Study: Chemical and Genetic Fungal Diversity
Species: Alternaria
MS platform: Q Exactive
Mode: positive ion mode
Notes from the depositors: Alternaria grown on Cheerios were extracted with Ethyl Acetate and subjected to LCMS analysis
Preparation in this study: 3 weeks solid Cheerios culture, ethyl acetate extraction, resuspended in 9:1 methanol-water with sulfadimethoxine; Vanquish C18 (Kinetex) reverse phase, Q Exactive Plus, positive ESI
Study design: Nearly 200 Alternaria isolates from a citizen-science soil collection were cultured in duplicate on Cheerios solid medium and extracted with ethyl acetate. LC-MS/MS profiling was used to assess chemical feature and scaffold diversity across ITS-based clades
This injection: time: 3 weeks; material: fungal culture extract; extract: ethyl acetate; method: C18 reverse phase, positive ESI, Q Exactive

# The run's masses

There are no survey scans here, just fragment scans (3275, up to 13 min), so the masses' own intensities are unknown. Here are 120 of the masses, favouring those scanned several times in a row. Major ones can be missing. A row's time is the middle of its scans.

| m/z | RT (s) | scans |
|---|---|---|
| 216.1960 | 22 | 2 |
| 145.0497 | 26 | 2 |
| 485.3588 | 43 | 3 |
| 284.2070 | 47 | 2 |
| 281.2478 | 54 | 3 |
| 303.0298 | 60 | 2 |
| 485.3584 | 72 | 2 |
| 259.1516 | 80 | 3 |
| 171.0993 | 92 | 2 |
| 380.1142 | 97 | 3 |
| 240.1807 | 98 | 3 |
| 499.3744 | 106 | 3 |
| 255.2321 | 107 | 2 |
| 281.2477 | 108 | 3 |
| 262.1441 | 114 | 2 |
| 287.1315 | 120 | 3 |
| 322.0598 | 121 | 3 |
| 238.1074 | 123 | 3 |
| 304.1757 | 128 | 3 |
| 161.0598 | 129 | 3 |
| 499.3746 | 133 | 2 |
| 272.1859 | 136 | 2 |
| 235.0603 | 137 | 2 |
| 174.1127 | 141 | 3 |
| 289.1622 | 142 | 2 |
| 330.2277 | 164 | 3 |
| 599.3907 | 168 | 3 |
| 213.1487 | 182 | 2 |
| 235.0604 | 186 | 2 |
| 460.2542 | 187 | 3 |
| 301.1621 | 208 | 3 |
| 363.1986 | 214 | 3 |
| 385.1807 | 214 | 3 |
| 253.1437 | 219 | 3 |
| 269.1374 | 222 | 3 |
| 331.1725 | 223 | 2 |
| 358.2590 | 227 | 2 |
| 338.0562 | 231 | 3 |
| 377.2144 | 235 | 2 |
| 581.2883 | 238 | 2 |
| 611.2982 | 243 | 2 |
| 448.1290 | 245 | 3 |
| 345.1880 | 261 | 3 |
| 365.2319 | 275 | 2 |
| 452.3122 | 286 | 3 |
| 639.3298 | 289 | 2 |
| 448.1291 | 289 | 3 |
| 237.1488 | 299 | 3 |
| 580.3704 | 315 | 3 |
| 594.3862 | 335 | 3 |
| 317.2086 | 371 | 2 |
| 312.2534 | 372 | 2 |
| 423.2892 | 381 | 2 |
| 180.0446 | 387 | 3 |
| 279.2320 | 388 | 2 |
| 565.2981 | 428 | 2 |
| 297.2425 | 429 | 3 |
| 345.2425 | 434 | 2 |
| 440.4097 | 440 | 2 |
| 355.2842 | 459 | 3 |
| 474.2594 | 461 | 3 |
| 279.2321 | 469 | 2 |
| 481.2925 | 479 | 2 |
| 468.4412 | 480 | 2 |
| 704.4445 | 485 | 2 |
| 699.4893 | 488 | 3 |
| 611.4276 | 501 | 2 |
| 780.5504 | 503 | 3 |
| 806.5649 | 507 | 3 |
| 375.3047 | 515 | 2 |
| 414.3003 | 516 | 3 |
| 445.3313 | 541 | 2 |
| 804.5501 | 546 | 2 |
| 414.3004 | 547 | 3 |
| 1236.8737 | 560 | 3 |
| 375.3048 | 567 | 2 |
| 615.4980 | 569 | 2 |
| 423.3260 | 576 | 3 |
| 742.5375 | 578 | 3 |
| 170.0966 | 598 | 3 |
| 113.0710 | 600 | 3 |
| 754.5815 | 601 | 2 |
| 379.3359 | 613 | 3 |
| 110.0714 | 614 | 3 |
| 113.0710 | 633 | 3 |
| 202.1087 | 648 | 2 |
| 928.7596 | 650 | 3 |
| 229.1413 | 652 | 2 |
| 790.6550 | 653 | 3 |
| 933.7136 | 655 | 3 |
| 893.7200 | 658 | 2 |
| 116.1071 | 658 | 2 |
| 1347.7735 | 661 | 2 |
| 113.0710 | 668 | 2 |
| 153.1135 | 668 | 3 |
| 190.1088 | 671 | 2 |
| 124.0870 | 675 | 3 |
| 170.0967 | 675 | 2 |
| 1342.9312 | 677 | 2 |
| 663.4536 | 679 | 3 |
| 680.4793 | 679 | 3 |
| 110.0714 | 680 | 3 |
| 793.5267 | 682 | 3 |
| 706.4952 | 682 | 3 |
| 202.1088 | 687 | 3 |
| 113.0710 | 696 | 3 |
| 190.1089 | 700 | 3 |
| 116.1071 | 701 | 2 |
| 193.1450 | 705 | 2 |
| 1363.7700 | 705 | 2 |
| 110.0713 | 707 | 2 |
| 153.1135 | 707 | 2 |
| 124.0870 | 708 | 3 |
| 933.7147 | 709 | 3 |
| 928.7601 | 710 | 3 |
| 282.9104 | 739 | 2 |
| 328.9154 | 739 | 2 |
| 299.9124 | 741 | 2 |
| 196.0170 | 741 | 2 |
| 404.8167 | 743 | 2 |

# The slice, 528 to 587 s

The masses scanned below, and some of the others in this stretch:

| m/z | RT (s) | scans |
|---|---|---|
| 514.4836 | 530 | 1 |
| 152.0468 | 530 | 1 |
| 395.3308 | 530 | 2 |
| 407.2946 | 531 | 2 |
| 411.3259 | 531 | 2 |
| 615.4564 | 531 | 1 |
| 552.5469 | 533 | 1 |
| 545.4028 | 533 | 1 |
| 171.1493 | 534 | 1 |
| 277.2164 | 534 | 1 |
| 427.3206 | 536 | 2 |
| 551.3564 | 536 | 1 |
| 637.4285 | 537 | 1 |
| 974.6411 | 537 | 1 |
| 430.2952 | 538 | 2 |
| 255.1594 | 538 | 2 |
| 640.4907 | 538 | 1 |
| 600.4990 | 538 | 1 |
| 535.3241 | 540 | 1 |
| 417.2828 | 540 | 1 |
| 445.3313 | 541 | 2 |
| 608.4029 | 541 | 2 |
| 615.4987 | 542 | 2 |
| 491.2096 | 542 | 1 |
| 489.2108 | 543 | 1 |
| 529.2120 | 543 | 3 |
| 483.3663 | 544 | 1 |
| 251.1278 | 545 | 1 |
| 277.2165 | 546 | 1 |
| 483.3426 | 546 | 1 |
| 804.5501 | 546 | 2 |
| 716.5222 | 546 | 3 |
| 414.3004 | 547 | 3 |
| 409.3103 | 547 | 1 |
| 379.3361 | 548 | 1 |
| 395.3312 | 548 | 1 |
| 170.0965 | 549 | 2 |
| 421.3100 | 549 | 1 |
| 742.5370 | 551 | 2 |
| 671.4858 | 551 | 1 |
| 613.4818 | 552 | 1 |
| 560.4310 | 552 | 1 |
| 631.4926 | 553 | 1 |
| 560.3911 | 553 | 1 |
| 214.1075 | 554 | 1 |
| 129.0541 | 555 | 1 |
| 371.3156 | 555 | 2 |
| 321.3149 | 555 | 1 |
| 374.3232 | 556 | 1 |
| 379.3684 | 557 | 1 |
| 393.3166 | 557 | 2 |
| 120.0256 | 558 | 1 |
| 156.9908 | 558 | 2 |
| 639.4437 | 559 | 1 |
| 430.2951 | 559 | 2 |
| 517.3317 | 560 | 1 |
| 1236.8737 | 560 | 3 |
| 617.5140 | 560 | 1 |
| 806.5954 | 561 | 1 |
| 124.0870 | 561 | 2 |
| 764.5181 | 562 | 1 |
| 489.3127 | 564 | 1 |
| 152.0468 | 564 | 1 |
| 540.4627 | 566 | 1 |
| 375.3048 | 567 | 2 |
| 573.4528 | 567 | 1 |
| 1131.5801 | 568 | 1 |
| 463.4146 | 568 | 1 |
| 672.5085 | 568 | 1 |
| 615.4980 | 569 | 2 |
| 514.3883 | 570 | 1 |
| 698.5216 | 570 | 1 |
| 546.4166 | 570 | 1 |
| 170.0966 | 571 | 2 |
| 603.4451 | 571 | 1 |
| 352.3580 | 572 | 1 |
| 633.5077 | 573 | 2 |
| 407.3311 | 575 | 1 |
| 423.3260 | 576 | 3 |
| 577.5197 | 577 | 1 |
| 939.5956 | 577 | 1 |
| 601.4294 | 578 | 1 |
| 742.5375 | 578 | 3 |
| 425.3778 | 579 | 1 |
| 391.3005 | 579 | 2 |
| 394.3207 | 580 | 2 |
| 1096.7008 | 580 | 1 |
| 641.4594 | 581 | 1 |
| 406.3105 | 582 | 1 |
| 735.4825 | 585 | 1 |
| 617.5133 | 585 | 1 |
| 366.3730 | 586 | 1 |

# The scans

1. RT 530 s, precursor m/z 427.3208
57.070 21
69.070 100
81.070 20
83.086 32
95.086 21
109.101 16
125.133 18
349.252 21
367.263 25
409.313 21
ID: The ion is C28H43O3+.

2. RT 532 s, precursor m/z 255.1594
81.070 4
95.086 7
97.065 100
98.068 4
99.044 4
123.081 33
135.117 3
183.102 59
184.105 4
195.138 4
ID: Best ion formula, uncertain: C14H23O4+.

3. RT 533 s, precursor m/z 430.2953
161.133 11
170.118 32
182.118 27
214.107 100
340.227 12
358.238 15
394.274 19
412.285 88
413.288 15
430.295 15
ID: Level 2: C26H39NO4 | [M+H]+ | CCC(C)c1c(O)c(C(=O)C2C3C(C)CC(C)CC3C=CC2C2(C)OC2C)c(O)n1C A positional isomer or stereoisomer could give the same spectrum.

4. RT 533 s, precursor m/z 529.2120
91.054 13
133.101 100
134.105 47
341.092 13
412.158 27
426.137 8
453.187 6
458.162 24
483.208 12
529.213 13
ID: Formula C34H28N2O4 ([M+H]+), rings plus double bonds: 22. No structure assigned.

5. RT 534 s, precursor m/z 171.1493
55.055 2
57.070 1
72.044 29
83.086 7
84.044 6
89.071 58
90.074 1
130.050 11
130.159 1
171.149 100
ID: Likely formula C9H18N2O ([M+H]+, ion C9H19N2O+).
Chance of each structure for C9H18N2O [M+H]+:
3-Cyclohexyl-1,1-dimethylurea, CN(C)C(=O)NC1CCCCC1, p=14%
none of these, p=86%

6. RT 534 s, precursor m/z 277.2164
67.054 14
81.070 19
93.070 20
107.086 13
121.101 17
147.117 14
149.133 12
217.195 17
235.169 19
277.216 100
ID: The ion is C18H29O2+.

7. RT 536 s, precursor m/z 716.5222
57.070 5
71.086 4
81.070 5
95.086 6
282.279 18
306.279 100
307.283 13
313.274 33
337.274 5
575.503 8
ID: Lipid PE 34:2 (C39H74NO8P, [M+H]+); chains and positions are not fixed.

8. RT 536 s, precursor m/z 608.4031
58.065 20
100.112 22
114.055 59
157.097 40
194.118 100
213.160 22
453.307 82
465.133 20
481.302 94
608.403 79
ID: Level 3: related to the [M+H]+ ion of 3-L-Valinedestruxin B, CCC(C)C1NC(=O)C2CCCN2C(=O)C(CC(C)C)OC(=O)CCNC(=O)C(C)N(C)C(=O)C(C(C)C)NC1=O, with +C2H4 (+28.0313 Da). Ion C31H54N5O7+, neutral C31H53N5O7. Treat the relationship as a lead only.

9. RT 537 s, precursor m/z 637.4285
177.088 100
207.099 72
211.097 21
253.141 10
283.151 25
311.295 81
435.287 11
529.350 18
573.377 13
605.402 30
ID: Neutral losses: CH4O to 605.402.

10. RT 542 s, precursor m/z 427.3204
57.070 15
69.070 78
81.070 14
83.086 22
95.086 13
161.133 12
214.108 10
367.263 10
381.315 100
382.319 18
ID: The ion is C28H43O3+. Class: Steroids and steroid derivatives.

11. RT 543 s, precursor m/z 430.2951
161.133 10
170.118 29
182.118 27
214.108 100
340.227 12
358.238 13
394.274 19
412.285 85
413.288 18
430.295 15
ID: C26H39NO4, [M+H]+, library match (level 2). SMILES CCC(C)c1c(O)c(C(=O)C2C3C(C)CC(C)CC3C=CC2C2(C)OC2C)c(O)n1C Regioisomers cannot be ruled out by MS2.

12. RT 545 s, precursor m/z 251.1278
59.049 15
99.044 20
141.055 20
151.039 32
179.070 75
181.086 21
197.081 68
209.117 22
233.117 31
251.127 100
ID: The ion is C14H19O4+.

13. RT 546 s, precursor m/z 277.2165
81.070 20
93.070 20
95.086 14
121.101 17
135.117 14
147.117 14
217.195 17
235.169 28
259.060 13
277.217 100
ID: The ion is C18H29O2+. Class: Fatty Acyls.

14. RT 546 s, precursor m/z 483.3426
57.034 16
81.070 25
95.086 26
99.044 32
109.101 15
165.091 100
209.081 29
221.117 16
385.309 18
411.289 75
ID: Best ion formula, uncertain: C26H47N2O6+.

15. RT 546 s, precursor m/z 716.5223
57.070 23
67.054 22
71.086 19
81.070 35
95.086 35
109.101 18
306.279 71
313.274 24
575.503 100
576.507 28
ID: Fragments are those of a phosphatidylethanolamine. Mass fits PE 34:2, C39H74NO8P, as [M+H]+. Sum composition; the individual chains are not resolved.

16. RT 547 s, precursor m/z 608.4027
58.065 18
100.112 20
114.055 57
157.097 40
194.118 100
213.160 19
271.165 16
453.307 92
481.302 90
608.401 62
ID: Likely formula C31H53N5O7 ([M+H]+, ion C31H54N5O7+).
Chance of each structure for C31H53N5O7 [M+H]+:
CCC(C)C1NC(=O)C2CCCN2C(=O)C(C(C)CC)OC(=O)CCNC(=O)C(C)N(C)C(=O)C(C(C)CC)N(C)C1=O, p=7%
CCC(C)C1N=C(O)C2CCCN2C(=O)C(CC(C)C)OC(=O)CCN=C(O)C(C)N(C)C(=O)C(C(C)CC)N(C)C1=O, p=6%
none of these, p=87%

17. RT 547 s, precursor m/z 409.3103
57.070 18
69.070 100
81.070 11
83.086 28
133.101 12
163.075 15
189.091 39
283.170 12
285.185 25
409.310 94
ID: Likely formula C28H40O2 ([M+H]+, ion C28H41O2+). Class: Steroids and steroid derivatives.
Chance of each structure for C28H40O2 [M+H]+:
ganodesterone, CC(C)C(C)C=CC(C)C1CCC2C3=CC(=O)C4=CC(=O)CCC4(C)C3CCC21C, p=14%
CC(C)C(C)C=CC(C)C1CCC2C3=C(CCC21C)C1(C)CCC(=O)CC1=CC3=O (in silico), p=10%
none of these, p=76%

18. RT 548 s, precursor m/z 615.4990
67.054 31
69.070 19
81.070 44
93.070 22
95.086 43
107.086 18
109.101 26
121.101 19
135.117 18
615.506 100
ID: Level 3: related to DG 36:6, with +H2 (+2.0157 Da). Formula C39H66O5, [M+H]+. Likely change: two more hydrogens (a reduced form). Treat the relationship as a lead only.

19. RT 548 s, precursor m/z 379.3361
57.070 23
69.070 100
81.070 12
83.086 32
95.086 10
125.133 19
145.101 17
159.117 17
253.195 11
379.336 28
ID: The ion is C28H43+.
Chance of each structure:
Ergosterol, CC(C)C(C)C=CC(C)C1CCC2C3=CC=C4CC(O)CCC4(C)C3CCC21C as [M+H-H2O]+, p=26%
CC(C)C(C)C=CC(C)C1CCC2C3C(O)C=C4CC(O)CCC4(C)C3CCC12C as [M+H-2H2O]+, p=8%
CC1=C(C=CC2=CCCC3(C)C2CCC3C(C)C=CC(C)C(C)C)CC(O)CC1 as [M+H-H2O]+, p=4%
ergosta-7,22-diene-3beta,6beta-diol, CC(C)C(C)C=CC(C)C1CCC2C3=CC(O)C4CC(O)CCC4(C)C3CCC21C as [M+H-2H2O]+, p=3%
none of these, p=59%

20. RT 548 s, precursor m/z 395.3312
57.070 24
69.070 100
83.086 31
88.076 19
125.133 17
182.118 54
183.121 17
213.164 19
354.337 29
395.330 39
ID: The ion is C28H43O+.
Chance of each structure for C28H42O [M+H]+:
CC(C)C(C)C=CC(C)C1CC=C2C3=C(CCC21C)C1(C)CCC(O)CC1=CC3, p=31%
none of these, p=69%

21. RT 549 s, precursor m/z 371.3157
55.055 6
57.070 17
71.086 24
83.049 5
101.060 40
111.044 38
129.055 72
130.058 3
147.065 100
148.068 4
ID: Putatively Di(2-ethylhexyl) adipate (C22H42O4, [M+H]+): CCCCC(CC)COC(=O)CCCCC(=O)OCC(CC)CCCC. Class: Fatty Acyls.

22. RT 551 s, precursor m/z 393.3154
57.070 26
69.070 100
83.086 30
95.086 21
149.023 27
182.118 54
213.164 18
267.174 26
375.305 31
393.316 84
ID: The ion is C28H41O+. Class: Steroids and steroid derivatives.

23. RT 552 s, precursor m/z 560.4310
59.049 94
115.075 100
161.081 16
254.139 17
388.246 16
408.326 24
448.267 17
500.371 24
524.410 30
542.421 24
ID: The ion is C34H58NO5+.

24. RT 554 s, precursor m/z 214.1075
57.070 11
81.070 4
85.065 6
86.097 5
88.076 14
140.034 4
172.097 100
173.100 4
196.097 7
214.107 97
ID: The ion is C10H16NO4+.

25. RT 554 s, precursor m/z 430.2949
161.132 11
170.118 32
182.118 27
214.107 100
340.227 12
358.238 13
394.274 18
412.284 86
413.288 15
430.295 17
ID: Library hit: C1(C)OC1(C)C1C=CC2CC(C)CC(C)C2C1C(=O)c1c(O)c(C(C)CC)n(C)c1O; C26H39NO4; [M+H]+.

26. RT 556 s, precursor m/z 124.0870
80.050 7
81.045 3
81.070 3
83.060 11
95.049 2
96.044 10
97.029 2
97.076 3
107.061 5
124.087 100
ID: The ion is C6H10N3+. Class: Diazines.

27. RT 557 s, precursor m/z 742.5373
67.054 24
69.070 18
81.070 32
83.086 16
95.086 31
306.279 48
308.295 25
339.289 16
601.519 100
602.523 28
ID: PE 36:3, C41H76NO8P, [M+H]+; phosphatidylethanolamine by its class-specific fragments. Sum composition; the individual chains are not resolved.

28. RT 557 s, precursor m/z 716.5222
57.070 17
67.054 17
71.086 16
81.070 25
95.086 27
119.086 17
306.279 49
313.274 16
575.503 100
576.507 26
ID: Level 3: PE 34:2 | C39H74NO8P | [M+H]+. Sum composition; the individual chains are not resolved.

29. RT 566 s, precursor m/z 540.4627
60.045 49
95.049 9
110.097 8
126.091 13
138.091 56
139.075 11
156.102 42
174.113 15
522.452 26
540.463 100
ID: C32H62NO5+ fits the precursor's mass; [M+H]+ of C32H61NO5. Structure not assigned.

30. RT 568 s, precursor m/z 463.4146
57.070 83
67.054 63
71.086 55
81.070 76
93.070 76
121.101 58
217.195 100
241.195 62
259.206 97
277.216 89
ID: Best ion formula, uncertain: C30H55O3+.

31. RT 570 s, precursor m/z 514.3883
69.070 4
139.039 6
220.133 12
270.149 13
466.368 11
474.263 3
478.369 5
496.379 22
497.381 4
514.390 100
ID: Best ion formula, uncertain: C32H52NO4+.

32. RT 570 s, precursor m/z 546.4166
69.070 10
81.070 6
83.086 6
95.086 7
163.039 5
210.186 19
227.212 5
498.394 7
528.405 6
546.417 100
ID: Level 4: C33H56NO5+.

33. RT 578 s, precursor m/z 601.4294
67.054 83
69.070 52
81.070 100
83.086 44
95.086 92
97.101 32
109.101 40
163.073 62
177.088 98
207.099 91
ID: Fragments with one fitting formula: 95.086 C7H11+, 83.086 C6H11+, 81.070 C6H9+, 69.070 C5H9+, 67.054 C5H7+.

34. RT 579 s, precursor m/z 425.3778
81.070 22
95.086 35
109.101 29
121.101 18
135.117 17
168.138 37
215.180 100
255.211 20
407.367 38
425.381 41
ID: The ion is C30H49O+.

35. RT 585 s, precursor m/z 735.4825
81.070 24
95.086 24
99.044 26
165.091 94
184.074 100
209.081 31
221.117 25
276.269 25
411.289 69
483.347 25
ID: Fragments with one fitting formula: 99.044 C5H7O2+, 95.086 C7H11+, 81.070 C6H9+. Tentative formulas, best first: C45H67O8+, score 0.61. The first would be C45H66O8 as [M+H]+.

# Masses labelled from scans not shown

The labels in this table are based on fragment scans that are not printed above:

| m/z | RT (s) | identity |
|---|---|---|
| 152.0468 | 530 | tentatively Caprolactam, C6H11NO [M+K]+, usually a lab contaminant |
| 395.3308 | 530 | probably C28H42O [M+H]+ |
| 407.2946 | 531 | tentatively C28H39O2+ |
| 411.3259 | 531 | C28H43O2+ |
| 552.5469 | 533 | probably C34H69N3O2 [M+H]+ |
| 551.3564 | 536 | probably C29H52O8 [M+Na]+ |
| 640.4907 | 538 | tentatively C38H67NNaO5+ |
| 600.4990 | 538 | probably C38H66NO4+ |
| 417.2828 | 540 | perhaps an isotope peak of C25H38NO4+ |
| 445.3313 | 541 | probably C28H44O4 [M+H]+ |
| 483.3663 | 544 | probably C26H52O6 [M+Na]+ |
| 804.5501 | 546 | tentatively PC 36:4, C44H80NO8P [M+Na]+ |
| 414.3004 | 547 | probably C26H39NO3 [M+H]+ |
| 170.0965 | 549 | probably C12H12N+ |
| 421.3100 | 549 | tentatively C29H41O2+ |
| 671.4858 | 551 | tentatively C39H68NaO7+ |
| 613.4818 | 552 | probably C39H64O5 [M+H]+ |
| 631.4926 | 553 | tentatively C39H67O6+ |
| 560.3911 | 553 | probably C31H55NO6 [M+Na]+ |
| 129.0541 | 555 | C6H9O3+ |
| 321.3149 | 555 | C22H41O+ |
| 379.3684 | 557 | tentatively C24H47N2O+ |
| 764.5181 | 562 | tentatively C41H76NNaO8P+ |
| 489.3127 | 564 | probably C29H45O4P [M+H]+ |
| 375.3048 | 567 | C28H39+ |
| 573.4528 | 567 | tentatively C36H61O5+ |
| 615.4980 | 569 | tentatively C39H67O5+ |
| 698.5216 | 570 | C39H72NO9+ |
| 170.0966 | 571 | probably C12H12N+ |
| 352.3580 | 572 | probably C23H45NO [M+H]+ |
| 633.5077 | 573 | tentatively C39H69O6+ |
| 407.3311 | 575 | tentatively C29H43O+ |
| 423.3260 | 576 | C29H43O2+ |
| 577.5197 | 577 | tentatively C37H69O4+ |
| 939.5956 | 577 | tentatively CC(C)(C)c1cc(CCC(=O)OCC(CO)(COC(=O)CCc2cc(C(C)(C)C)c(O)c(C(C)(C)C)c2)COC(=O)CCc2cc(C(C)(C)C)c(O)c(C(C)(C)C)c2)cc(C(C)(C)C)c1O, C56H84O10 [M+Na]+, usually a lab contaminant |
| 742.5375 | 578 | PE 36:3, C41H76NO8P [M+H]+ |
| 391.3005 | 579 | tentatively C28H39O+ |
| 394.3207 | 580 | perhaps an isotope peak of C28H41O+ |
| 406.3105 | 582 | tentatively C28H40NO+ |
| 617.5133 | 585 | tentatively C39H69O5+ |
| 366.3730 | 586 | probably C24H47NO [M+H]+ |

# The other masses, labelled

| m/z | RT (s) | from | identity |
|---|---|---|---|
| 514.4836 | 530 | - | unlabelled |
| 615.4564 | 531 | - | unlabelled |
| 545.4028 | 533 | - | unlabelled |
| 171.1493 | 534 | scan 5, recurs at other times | probably C9H18N2O [M+H]+ (perhaps background, or a peak's tail) |
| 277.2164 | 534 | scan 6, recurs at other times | C18H29O2+ (perhaps background, or a peak's tail) |
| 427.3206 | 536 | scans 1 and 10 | C28H43O3+ |
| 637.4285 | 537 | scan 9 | unlabelled |
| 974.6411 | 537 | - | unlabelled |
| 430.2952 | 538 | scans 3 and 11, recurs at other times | putatively CCC(C)c1c(O)c(C(=O)C2C3C(C)CC(C)CC3C=CC2C2(C)OC2C)c(O)n1C, C26H39NO4 [M+H]+ (perhaps background, or a peak's tail) |
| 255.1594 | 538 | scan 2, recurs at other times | tentatively C14H23O4+ (perhaps background, or a peak's tail) |
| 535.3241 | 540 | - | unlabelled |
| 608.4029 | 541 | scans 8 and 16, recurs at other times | probably C31H53N5O7 [M+H]+ (perhaps background, or a peak's tail) |
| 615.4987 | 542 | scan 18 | probably C39H66O5 [M+H]+ |
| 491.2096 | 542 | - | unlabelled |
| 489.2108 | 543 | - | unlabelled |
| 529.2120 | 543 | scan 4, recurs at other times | probably C34H28N2O4 [M+H]+ (perhaps background, or a peak's tail) |
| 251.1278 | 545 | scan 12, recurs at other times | C14H19O4+ (perhaps background, or a peak's tail) |
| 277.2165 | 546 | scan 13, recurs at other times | C18H29O2+ (perhaps background, or a peak's tail) |
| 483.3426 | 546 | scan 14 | tentatively C26H47N2O6+ |
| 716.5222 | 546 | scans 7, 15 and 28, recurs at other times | PE 34:2, C39H74NO8P [M+H]+ (perhaps background, or a peak's tail) |
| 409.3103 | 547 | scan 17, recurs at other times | probably C28H40O2 [M+H]+ (perhaps background, or a peak's tail) |
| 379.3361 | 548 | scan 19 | C28H43+ |
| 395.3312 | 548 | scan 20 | C28H43O+ |
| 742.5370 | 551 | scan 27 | PE 36:3, C41H76NO8P [M+H]+ |
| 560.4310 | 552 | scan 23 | C34H58NO5+ |
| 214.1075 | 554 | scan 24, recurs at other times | C10H16NO4+ (perhaps background, or a peak's tail) |
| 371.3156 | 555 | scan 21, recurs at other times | putatively Di(2-ethylhexyl) adipate, C22H42O4 [M+H]+, usually a lab contaminant (perhaps background, or a peak's tail) |
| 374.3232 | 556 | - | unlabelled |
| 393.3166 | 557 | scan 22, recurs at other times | C28H41O+ (perhaps background, or a peak's tail) |
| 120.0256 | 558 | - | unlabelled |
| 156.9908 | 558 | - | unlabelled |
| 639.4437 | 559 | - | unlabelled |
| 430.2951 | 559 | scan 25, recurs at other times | putatively CCC(C)c1c(O)c(C(=O)C2C3C(C)CC(C)CC3C=CC2C2(C)OC2C)c(O)n1C, C26H39NO4 [M+H]+ (perhaps background, or a peak's tail) |
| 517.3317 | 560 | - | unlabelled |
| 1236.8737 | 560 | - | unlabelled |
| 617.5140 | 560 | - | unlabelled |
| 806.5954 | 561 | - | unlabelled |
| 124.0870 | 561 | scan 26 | C6H10N3+ |
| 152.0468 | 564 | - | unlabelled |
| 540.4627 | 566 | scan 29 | probably C32H61NO5 [M+H]+ |
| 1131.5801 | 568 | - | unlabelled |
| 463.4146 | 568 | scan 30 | tentatively C30H55O3+ |
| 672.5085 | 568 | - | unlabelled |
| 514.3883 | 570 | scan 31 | tentatively C32H52NO4+ |
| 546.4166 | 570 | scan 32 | C33H56NO5+ |
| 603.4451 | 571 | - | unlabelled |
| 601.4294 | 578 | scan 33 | unlabelled |
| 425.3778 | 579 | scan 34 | C30H49O+ |
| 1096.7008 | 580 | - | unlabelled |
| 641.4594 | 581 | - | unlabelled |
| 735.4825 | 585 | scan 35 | unlabelled |